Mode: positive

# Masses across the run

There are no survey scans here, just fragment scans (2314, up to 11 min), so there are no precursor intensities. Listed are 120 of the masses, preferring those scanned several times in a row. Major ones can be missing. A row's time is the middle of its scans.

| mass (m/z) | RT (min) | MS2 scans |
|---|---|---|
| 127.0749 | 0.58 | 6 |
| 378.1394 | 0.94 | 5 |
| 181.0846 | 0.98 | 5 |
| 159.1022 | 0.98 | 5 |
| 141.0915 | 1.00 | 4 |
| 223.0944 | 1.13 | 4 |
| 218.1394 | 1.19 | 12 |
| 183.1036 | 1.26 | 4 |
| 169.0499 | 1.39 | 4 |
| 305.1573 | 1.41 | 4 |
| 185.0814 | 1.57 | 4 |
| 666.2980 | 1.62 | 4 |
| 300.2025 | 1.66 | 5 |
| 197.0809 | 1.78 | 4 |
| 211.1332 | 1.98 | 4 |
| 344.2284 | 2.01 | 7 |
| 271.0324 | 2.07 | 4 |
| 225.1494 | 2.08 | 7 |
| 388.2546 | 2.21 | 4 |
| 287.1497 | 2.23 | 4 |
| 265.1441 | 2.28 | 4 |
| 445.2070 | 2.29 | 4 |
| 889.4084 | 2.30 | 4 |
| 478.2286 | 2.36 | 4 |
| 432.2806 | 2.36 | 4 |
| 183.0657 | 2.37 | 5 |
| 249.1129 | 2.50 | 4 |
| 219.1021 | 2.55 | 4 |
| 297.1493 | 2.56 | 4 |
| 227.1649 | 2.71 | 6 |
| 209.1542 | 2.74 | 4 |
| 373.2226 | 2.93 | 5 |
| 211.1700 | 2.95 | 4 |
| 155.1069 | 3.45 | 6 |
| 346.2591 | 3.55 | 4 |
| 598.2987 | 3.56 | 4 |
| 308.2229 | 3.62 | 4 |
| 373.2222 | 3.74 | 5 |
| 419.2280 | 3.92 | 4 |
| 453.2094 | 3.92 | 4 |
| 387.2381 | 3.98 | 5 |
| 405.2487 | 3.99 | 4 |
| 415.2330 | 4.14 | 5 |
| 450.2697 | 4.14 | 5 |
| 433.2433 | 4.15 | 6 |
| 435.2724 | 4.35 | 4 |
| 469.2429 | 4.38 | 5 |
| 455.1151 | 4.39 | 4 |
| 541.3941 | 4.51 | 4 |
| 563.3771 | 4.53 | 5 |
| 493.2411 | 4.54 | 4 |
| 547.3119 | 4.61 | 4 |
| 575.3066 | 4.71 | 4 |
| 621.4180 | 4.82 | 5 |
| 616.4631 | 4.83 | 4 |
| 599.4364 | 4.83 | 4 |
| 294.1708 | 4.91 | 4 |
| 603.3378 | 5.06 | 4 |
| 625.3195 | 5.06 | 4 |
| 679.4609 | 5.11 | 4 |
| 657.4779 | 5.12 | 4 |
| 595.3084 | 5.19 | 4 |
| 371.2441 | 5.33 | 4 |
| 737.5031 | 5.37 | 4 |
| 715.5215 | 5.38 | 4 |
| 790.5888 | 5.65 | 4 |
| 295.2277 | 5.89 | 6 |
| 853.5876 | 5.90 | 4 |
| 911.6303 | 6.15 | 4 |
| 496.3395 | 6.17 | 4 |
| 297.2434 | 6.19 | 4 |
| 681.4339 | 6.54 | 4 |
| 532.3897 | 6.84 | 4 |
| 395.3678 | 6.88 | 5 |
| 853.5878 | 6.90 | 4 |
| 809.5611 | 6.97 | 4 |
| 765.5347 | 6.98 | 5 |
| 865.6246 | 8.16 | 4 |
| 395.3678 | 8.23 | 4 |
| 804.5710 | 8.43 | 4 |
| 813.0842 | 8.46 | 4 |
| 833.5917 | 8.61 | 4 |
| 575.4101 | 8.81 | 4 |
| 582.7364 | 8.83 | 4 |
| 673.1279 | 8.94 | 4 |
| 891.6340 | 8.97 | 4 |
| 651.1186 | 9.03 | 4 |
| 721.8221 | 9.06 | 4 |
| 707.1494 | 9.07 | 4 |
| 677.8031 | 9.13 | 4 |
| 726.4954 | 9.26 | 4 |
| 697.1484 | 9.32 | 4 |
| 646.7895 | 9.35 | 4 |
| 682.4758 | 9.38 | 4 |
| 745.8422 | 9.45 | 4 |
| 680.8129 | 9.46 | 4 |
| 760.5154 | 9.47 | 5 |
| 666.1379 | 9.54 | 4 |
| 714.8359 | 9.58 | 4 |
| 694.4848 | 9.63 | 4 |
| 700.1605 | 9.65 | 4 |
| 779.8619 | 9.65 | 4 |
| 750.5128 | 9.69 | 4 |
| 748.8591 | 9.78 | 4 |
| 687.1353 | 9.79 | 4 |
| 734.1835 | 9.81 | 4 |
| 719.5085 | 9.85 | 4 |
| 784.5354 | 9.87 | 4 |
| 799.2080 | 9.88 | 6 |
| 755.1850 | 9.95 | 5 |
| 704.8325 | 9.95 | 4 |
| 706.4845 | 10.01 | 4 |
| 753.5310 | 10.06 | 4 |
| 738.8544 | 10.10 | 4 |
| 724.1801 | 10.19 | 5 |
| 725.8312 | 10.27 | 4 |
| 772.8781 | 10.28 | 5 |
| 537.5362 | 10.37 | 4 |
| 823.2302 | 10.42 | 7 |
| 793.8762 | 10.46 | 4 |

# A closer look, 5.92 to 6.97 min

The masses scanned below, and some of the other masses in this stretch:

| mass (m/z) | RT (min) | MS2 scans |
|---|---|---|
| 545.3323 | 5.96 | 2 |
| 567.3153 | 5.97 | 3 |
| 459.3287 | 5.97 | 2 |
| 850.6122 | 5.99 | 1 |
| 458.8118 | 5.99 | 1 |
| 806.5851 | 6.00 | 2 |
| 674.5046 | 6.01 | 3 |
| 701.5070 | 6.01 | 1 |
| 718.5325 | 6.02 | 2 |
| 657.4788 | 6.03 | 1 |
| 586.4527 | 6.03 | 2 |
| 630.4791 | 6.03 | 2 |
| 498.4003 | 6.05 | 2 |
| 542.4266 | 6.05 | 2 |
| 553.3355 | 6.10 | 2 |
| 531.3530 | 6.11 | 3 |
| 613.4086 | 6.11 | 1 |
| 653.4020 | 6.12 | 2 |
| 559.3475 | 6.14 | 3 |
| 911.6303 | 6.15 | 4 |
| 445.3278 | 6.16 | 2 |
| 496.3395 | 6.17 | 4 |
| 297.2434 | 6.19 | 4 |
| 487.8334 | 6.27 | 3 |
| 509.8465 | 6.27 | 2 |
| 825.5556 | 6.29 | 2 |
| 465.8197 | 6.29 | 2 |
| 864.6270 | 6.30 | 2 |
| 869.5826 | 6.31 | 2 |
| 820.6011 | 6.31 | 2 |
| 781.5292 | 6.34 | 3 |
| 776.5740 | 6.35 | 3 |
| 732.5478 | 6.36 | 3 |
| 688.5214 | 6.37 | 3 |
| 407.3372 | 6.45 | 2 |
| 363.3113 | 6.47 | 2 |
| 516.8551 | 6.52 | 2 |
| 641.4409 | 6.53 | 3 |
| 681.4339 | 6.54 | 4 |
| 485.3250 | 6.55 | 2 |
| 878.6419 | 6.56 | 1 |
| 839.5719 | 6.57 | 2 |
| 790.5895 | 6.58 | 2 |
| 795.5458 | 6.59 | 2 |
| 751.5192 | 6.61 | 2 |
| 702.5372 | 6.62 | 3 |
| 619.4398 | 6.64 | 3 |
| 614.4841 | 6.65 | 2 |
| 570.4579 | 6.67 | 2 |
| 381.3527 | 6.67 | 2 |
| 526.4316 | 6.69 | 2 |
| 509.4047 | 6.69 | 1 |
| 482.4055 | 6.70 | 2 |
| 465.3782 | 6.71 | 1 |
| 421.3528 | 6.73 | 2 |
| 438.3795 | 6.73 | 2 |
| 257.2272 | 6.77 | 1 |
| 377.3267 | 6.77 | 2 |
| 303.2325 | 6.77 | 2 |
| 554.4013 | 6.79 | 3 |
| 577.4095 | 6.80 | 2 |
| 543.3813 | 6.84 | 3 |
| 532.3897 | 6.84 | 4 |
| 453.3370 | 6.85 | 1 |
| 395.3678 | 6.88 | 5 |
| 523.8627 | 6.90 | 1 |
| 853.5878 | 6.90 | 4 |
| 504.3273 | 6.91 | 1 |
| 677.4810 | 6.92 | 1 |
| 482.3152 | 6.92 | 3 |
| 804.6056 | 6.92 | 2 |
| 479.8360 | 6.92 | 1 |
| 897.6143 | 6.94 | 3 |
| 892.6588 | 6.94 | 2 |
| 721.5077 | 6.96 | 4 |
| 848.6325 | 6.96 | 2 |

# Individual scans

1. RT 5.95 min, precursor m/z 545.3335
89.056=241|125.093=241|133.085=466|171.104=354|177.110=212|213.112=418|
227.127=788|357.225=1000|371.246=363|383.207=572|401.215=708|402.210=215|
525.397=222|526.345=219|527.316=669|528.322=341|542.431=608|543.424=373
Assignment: Composition C28H49O10+; not identified further. A better scan would help confirm this.

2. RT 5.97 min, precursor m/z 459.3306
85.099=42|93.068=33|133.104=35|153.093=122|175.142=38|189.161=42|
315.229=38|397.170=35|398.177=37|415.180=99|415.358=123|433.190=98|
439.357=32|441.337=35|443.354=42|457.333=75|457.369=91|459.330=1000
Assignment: No confident formula. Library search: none.

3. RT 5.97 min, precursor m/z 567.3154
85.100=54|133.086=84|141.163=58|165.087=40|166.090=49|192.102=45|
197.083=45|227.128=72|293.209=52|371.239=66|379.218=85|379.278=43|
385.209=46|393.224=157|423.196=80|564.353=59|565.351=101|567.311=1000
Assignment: Composition C28H48NaO10+; not identified further. This ion alone may not settle the call.

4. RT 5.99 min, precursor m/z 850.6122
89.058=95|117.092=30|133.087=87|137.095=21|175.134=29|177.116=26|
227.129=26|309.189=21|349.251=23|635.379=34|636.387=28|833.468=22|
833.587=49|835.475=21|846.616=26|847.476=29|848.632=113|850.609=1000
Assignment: Neutral losses: NH3 to 833.587. Small ions: 133.087 C6H13O3+. No confident formula. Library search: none.

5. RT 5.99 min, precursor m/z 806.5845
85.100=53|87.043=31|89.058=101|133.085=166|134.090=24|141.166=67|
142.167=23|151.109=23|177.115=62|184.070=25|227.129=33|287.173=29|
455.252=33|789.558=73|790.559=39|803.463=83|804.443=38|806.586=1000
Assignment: Neutral losses: NH3 to 789.558. Small ions: 87.043 C4H7O2+. No confident formula. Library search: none.

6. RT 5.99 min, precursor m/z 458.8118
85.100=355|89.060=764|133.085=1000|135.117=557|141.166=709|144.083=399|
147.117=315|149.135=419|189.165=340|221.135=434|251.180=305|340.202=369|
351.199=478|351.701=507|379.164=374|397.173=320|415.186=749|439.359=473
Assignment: Small ions: 147.117 C11H15+, 135.117 C10H15+, 89.060 C4H9O2+. No confident formula. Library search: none.

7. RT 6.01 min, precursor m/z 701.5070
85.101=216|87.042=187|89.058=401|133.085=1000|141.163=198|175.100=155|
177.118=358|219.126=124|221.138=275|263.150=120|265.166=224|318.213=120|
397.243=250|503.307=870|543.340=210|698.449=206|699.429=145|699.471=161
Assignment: C35H73O13+; most likely C35H72O13 as [M+H]+. No structure assigned. A better scan would help confirm this. Confidence 0.82.
Assigned peaks:
- 85.101 C6H13+
- 133.085 C6H13O3+
- 141.163 C10H21+
- 221.138 C10H21O5+
- 263.150 C12H23O6+
- 397.243 C18H37O9+
- 503.307 C22H47O12+
- 543.340 C25H51O12+

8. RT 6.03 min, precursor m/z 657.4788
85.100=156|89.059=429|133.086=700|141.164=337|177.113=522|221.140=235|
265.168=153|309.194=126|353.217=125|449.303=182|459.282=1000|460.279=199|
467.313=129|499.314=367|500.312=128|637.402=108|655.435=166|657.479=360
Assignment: Composition C33H69O12+; not identified further. This ion alone may not settle the call. Confidence 0.93.
Assigned peaks:
- 89.059 C4H9O2+
- 133.086 C6H13O3+
- 141.164 C10H21+
- 177.113 C8H17O4+
- 353.217 C16H33O8+
- 459.282 C20H43O11+
- 657.479 C33H69O12+ precursor

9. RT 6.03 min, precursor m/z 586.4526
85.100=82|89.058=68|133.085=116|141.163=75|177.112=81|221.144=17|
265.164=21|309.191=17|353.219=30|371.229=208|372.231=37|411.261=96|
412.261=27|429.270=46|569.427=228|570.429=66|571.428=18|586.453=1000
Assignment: C29H64NO10+; most likely C29H60O10 as [M+NH4]+. No structure assigned. Confidence 0.97.
Possible structures for C29H60O10 [M+NH4]+ (probability):
- CCCCCCCCCCOCC(C)OCCOCCOCCOCCOCCOCCOCCOCCO (in silico): 0.12
- something else: 0.88
Assigned peaks:
- 133.085 C6H13O3+
- 177.112 C8H17O4+
- 265.164 C12H25O6+
- 309.191 C14H29O7+
- 371.229 C16H35O9+
- 429.270 C19H41O10+
- 569.427 C29H61O10+ (loss of NH3)
- 586.453 C29H64NO10+ precursor

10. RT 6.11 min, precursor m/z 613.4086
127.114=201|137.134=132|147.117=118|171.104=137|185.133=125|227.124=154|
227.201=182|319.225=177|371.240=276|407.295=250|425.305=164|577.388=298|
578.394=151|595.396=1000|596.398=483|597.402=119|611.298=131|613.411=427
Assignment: Neutral losses: H2O to 595.396, 2 H2O to 577.388. Small ions: 147.117 C11H15+. No confident formula. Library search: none.

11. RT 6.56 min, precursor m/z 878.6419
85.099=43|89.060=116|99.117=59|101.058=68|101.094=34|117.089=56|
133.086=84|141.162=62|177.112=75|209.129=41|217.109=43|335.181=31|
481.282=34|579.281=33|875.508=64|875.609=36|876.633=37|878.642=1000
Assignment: Small ions: 133.086 C6H13O3+, 99.117 C7H15+, 89.060 C4H9O2+. No confident formula. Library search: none.

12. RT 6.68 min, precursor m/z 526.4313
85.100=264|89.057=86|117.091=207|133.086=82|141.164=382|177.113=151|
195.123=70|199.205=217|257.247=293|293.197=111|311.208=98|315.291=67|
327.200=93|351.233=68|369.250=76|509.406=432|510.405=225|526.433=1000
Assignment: C27H60NO8+; most likely C27H56O8 as [M+NH4]+. No structure assigned. Confidence 0.86. Likely class: Organooxygen compounds.
Possible structures for C27H56O8 [M+NH4]+ (probability):
- CCCCCCCCCCOCC(C)OCC(C)OCC(C)OCCOCCOCCOCCO (in silico): 0.21
- something else: 0.79
Assigned peaks:
- 117.091 C6H13O2+
- 141.164 C10H21+
- 195.123 C8H19O5+
- 199.205 C13H27O+
- 257.247 C16H33O2+
- 327.200 C14H31O8+
- 369.250 C17H37O8+
- 509.406 C27H57O8+ (loss of NH3)
- 526.433 C27H60NO8+ precursor

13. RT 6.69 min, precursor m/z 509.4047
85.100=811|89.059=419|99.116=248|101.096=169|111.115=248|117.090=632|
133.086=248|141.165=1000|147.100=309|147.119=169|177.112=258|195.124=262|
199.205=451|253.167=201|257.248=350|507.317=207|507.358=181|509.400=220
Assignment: Appears at about the same time as scan 12, and the two masses fit one molecule, C27H56O8, as [M+NH4]+ there and [M+H]+ here. That would make the ion C27H57O8+.
Assigned peaks:
- 99.116 C7H15+
- 101.096 C6H13O+
- 117.090 C6H13O2+
- 141.165 C10H21+
- 195.124 C8H19O5+
- 199.205 C13H27O+
- 257.248 C16H33O2+
- 509.400 C27H57O8+ precursor

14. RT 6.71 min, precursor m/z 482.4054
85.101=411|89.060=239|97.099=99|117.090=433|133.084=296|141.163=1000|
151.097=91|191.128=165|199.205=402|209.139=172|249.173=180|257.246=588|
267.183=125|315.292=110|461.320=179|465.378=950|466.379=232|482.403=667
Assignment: C25H56NO7+; most likely C25H52O7 as [M+NH4]+. No structure assigned. Confidence 0.76.
Possible structures for C25H52O7 [M+NH4]+ (probability):
- CCCCCCCCCCOCC(C)OCC(C)OCC(C)OCCOCCOCCO (in silico): 0.22
- something else: 0.78
Assigned peaks:
- 85.101 C6H13+
- 117.090 C6H13O2+
- 141.163 C10H21+
- 151.097 C6H15O4+
- 191.128 C9H19O4+
- 199.205 C13H27O+
- 209.139 C9H21O5+
- 257.246 C16H33O2+
- 465.378 C25H53O7+ (loss of NH3)
- 482.403 C25H56NO7+ precursor

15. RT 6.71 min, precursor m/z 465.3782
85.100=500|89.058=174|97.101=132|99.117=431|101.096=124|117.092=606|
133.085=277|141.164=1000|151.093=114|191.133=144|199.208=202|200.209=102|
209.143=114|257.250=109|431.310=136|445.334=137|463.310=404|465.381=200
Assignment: Appears at about the same time as scan 14, and the two masses fit one molecule, C25H52O7, as [M+NH4]+ there and [M+H]+ here. That would make the ion C25H53O7+.
Possible structures for C25H52O7 [M+H]+ (probability):
- CCCCCCCCCCCCCOCCOCCOCCOCCOCCOCCO: 0.31
- CCCCCCC(CCCCC)COCCOCCOCCOCCOCCOCCO: 0.03
- CCCCCCCC(CCCCC)OCCOCCOCCOCCOCCOCCO: 0.03
- something else: 0.63
Assigned peaks:
- 97.101 C7H13+
- 99.117 C7H15+
- 101.096 C6H13O+
- 117.092 C6H13O2+
- 141.164 C10H21+
- 465.381 C25H53O7+ precursor

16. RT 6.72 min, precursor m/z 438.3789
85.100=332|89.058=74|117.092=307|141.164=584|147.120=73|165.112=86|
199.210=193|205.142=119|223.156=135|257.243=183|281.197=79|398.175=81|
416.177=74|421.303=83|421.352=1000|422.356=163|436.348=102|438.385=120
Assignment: Ion formula probably C23H52NO6+. This ion alone may not settle the call. Confidence 0.71.
Assigned peaks:
- 117.092 C6H13O2+
- 141.164 C10H21+
- 165.112 C7H17O4+
- 421.352 C23H49O6+ (loss of NH3)

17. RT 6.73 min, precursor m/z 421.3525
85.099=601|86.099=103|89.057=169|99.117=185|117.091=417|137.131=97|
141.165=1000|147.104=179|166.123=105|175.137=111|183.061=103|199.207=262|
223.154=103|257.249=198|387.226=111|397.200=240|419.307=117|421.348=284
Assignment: Ion formula probably C23H49O6+. A better scan would help confirm this.

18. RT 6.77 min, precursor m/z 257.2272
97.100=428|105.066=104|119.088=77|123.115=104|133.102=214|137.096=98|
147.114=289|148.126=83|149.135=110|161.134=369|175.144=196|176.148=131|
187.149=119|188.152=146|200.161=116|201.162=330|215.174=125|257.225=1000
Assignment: Composition C19H29+; not identified further. A better scan would help confirm this.

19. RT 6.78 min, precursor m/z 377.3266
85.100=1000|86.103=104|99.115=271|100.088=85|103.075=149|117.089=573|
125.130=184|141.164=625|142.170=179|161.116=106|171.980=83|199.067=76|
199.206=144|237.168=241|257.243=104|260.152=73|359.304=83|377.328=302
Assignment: Ion formula probably C21H45O5+. A better scan would help confirm this.

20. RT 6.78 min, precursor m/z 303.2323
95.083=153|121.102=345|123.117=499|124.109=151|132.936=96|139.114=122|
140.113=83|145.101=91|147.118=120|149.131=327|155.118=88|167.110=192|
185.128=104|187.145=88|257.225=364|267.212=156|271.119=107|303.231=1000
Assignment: Composition C20H31O2+; not identified further.

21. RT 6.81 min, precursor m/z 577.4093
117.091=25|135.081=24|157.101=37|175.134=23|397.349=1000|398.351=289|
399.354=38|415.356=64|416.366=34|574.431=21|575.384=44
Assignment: Ion formula probably C34H57O7+. A better scan would help confirm this.

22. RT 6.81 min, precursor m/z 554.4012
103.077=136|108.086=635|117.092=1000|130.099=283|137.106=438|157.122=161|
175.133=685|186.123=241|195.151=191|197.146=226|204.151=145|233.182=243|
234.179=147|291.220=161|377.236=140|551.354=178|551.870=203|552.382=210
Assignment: Small ions: 157.122 C9H17O2+, 117.092 C6H13O2+. No confident formula. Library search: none.

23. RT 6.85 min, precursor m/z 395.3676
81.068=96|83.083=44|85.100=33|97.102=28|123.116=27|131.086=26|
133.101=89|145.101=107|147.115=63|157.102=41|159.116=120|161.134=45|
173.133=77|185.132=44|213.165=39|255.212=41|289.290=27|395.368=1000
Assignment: Ion formula probably C29H47+. Confidence 0.88.
Possible structures (probability):
- Ikshusterol, CCC(CCC(C)C1CCC2C3C(O)C=C4CC(O)CCC4(C)C3CCC12C)C(C)C as [M+H-2H2O]+: 0.19
- Stigmast-4-ene-3,6-diol, CCC(CCC(C)C1CCC2C3CC(O)C4=CC(O)CCC4(C)C3CCC12C)C(C)C as [M+H-2H2O]+: 0.04
- CCC(CCC(C)C1CCC2C3C=CC4=CC=CCC4(C)C3CCC12C)C(C)C as [M+H]+: 0.04
- something else: 0.73
Assigned peaks:
- 123.116 C9H15+
- 131.086 C10H11+
- 133.101 C10H13+
- 145.101 C11H13+
- 157.102 C12H13+
- 159.116 C12H15+
- 173.133 C13H17+
- 185.132 C14H17+
- 255.212 C19H27+
- 395.368 C29H47+ precursor

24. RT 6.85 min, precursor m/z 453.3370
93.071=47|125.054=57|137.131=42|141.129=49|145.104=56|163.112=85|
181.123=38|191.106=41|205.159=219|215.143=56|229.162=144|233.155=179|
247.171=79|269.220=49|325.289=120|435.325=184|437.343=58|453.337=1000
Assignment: Composition C30H45O3+; not identified further.

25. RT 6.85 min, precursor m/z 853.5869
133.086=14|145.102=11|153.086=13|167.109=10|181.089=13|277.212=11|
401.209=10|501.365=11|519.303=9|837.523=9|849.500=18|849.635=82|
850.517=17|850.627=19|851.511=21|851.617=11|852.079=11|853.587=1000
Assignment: Ion formula probably C42H86NaO15+. This ion alone may not settle the call.

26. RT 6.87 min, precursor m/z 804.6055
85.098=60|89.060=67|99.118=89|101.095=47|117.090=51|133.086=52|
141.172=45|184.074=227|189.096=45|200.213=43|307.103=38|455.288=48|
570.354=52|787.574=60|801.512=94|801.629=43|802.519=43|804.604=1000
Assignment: Small ions: 133.086 C6H13O3+, 89.060 C4H9O2+. No confident formula. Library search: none.

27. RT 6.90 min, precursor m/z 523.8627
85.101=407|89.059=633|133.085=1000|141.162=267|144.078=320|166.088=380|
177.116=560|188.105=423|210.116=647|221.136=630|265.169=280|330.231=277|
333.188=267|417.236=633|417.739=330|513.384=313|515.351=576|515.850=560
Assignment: Small ions: 89.059 C4H9O2+, 85.101 C6H13+. No confident formula. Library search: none.

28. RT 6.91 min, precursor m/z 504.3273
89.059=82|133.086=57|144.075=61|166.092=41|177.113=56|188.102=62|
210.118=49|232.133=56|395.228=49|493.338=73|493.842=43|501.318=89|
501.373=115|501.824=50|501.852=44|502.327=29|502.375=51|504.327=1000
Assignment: Small ions: 133.086 C6H13O3+, 89.059 C4H9O2+. No confident formula. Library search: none.

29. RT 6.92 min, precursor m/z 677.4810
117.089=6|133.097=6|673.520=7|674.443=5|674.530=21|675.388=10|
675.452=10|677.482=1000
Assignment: Composition C34H70NaO11+; not identified further. This ion alone may not settle the call.

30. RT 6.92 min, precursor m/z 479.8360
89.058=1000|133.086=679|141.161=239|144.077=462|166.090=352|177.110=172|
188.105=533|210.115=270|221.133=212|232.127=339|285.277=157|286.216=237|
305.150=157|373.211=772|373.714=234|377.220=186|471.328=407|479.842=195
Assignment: Small ions: 144.077 C5H10N3O2+, 133.086 C6H13O3+. No confident formula. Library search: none.

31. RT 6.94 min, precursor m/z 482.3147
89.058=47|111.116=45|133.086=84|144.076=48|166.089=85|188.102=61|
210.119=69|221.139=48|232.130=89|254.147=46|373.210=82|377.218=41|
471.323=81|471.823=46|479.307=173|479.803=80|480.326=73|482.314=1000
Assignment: Small ions: 133.086 C6H13O3+, 111.116 C8H15+. No confident formula. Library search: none.

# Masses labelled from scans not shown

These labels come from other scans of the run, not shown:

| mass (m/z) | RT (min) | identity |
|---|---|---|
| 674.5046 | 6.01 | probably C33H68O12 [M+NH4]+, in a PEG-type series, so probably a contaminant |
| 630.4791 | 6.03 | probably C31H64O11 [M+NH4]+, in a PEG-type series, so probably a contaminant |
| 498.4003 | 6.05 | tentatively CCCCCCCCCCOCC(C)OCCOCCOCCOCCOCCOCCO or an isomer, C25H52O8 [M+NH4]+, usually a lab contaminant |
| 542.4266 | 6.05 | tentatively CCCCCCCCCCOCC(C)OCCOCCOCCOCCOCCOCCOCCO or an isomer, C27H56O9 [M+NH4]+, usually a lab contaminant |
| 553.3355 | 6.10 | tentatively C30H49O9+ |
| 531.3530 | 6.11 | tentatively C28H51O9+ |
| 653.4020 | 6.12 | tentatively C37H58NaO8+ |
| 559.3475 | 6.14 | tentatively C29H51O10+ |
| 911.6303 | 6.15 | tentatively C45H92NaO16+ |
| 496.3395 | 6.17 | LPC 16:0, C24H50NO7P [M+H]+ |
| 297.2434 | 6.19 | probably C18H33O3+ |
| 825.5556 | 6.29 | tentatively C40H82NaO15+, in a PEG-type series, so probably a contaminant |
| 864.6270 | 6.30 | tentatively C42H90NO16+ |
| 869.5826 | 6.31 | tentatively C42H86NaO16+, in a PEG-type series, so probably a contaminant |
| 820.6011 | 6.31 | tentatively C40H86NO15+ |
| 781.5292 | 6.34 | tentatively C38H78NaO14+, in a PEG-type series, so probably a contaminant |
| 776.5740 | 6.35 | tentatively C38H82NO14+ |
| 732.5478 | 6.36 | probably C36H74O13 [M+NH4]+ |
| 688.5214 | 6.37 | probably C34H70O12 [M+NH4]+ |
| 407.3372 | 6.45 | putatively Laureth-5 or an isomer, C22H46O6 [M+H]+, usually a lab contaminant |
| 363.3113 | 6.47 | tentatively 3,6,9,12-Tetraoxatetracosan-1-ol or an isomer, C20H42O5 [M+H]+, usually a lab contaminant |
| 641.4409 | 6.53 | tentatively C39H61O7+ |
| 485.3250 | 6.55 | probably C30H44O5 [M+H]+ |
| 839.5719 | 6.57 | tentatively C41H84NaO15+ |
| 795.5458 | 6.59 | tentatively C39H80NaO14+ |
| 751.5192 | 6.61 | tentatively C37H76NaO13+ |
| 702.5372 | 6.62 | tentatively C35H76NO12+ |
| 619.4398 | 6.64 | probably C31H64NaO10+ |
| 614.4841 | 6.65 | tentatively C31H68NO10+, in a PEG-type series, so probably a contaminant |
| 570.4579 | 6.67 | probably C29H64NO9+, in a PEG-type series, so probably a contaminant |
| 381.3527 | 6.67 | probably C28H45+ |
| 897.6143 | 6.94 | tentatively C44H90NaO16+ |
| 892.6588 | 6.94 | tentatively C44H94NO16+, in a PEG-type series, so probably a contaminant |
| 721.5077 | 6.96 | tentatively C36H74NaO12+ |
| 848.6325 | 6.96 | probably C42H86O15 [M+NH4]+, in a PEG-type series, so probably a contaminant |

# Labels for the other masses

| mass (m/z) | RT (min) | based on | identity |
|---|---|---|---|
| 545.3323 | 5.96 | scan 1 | probably C28H49O10+ |
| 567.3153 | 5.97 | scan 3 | probably C28H48NaO10+ |
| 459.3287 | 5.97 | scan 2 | no label |
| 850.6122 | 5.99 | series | likely an ethoxylated polymer, in a series with steps of C2H4O |
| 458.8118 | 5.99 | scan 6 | no label |
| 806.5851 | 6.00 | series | likely an ethoxylated polymer, in a series with steps of C2H4O |
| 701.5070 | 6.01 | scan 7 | probably C35H72O13 [M+H]+ |
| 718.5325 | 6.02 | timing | probably [M+NH4]+ of the molecule that gives 701.5070 (C35H72O13) |
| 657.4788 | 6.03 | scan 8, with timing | probably [M+H]+ of the molecule that gives 674.5046 (C33H68O12), in a PEG-type series, so probably a contaminant |
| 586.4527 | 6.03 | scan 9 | probably C29H60O10 [M+NH4]+, in a PEG-type series, so probably a contaminant |
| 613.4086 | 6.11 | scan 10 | no label |
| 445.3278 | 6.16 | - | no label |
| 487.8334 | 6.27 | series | likely an ethoxylated polymer, in a series with steps of C2H4O |
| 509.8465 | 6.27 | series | likely an ethoxylated polymer, in a series with steps of C2H4O |
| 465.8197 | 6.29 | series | likely an ethoxylated polymer, in a series with steps of C2H4O |
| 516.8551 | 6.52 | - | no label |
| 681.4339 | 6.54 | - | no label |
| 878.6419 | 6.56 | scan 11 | no label |
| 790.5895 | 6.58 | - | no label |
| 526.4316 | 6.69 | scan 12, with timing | probably [M+NH4]+ of the molecule that gives 509.4047 (C27H56O8), in a PEG-type series, so probably a contaminant |
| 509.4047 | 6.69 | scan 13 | probably C27H56O8 [M+H]+, in a PEG-type series, so probably a contaminant |
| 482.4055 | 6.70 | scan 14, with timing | probably [M+NH4]+ of the molecule that gives 465.3782 (C25H52O7), in a PEG-type series, so probably a contaminant |
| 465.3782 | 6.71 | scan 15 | probably C25H52O7 [M+H]+, in a PEG-type series, so probably a contaminant |
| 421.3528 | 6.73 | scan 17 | tentatively C23H49O6+, in a PEG-type series, so probably a contaminant |
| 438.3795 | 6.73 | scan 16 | tentatively C23H52NO6+, in a PEG-type series, so probably a contaminant |
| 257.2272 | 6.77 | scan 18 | probably C19H29+ |
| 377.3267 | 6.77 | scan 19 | tentatively C21H45O5+, in a PEG-type series, so probably a contaminant |
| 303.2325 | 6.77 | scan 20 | probably C20H31O2+ |
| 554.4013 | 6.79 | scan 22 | no label |
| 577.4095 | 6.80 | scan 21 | tentatively C34H57O7+ |
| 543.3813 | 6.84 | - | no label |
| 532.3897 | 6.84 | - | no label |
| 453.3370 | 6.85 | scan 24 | probably C30H45O3+ |
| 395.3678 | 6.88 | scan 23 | tentatively C29H47+ |
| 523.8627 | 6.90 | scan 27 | no label |
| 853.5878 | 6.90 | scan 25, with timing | probably [M+Na]+ of the molecule that gives 848.6325 (C42H86O15), in a PEG-type series, so probably a contaminant |
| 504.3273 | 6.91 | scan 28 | no label |
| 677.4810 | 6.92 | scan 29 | probably C34H70NaO11+ |
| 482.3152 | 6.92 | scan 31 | no label |
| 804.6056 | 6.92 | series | likely an ethoxylated polymer, in a series with steps of C2H4O |
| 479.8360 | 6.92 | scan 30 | no label |

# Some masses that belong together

- At 6.01 min, 2 masses probably come from one molecule, C33H68O12, in a PEG-type series, so probably a contaminant: 674.5046 [M+NH4]+ and 657.4788 [M+H]+.
- At 6.01 min, 2 masses probably come from one molecule, C35H72O13: 701.5070 [M+H]+ and 718.5325 [M+NH4]+.
- At 6.69 min, 2 masses probably come from one molecule, C27H56O8, in a PEG-type series, so probably a contaminant: 509.4047 [M+H]+ and 526.4316 [M+NH4]+.
- At 6.71 min, 2 masses probably come from one molecule, C25H52O7, in a PEG-type series, so probably a contaminant: 465.3782 [M+H]+ and 482.4055 [M+NH4]+.
- At 6.96 min, 2 masses probably come from one molecule, C42H86O15, in a PEG-type series, so probably a contaminant: 848.6325 [M+NH4]+ and 853.5878 [M+Na]+.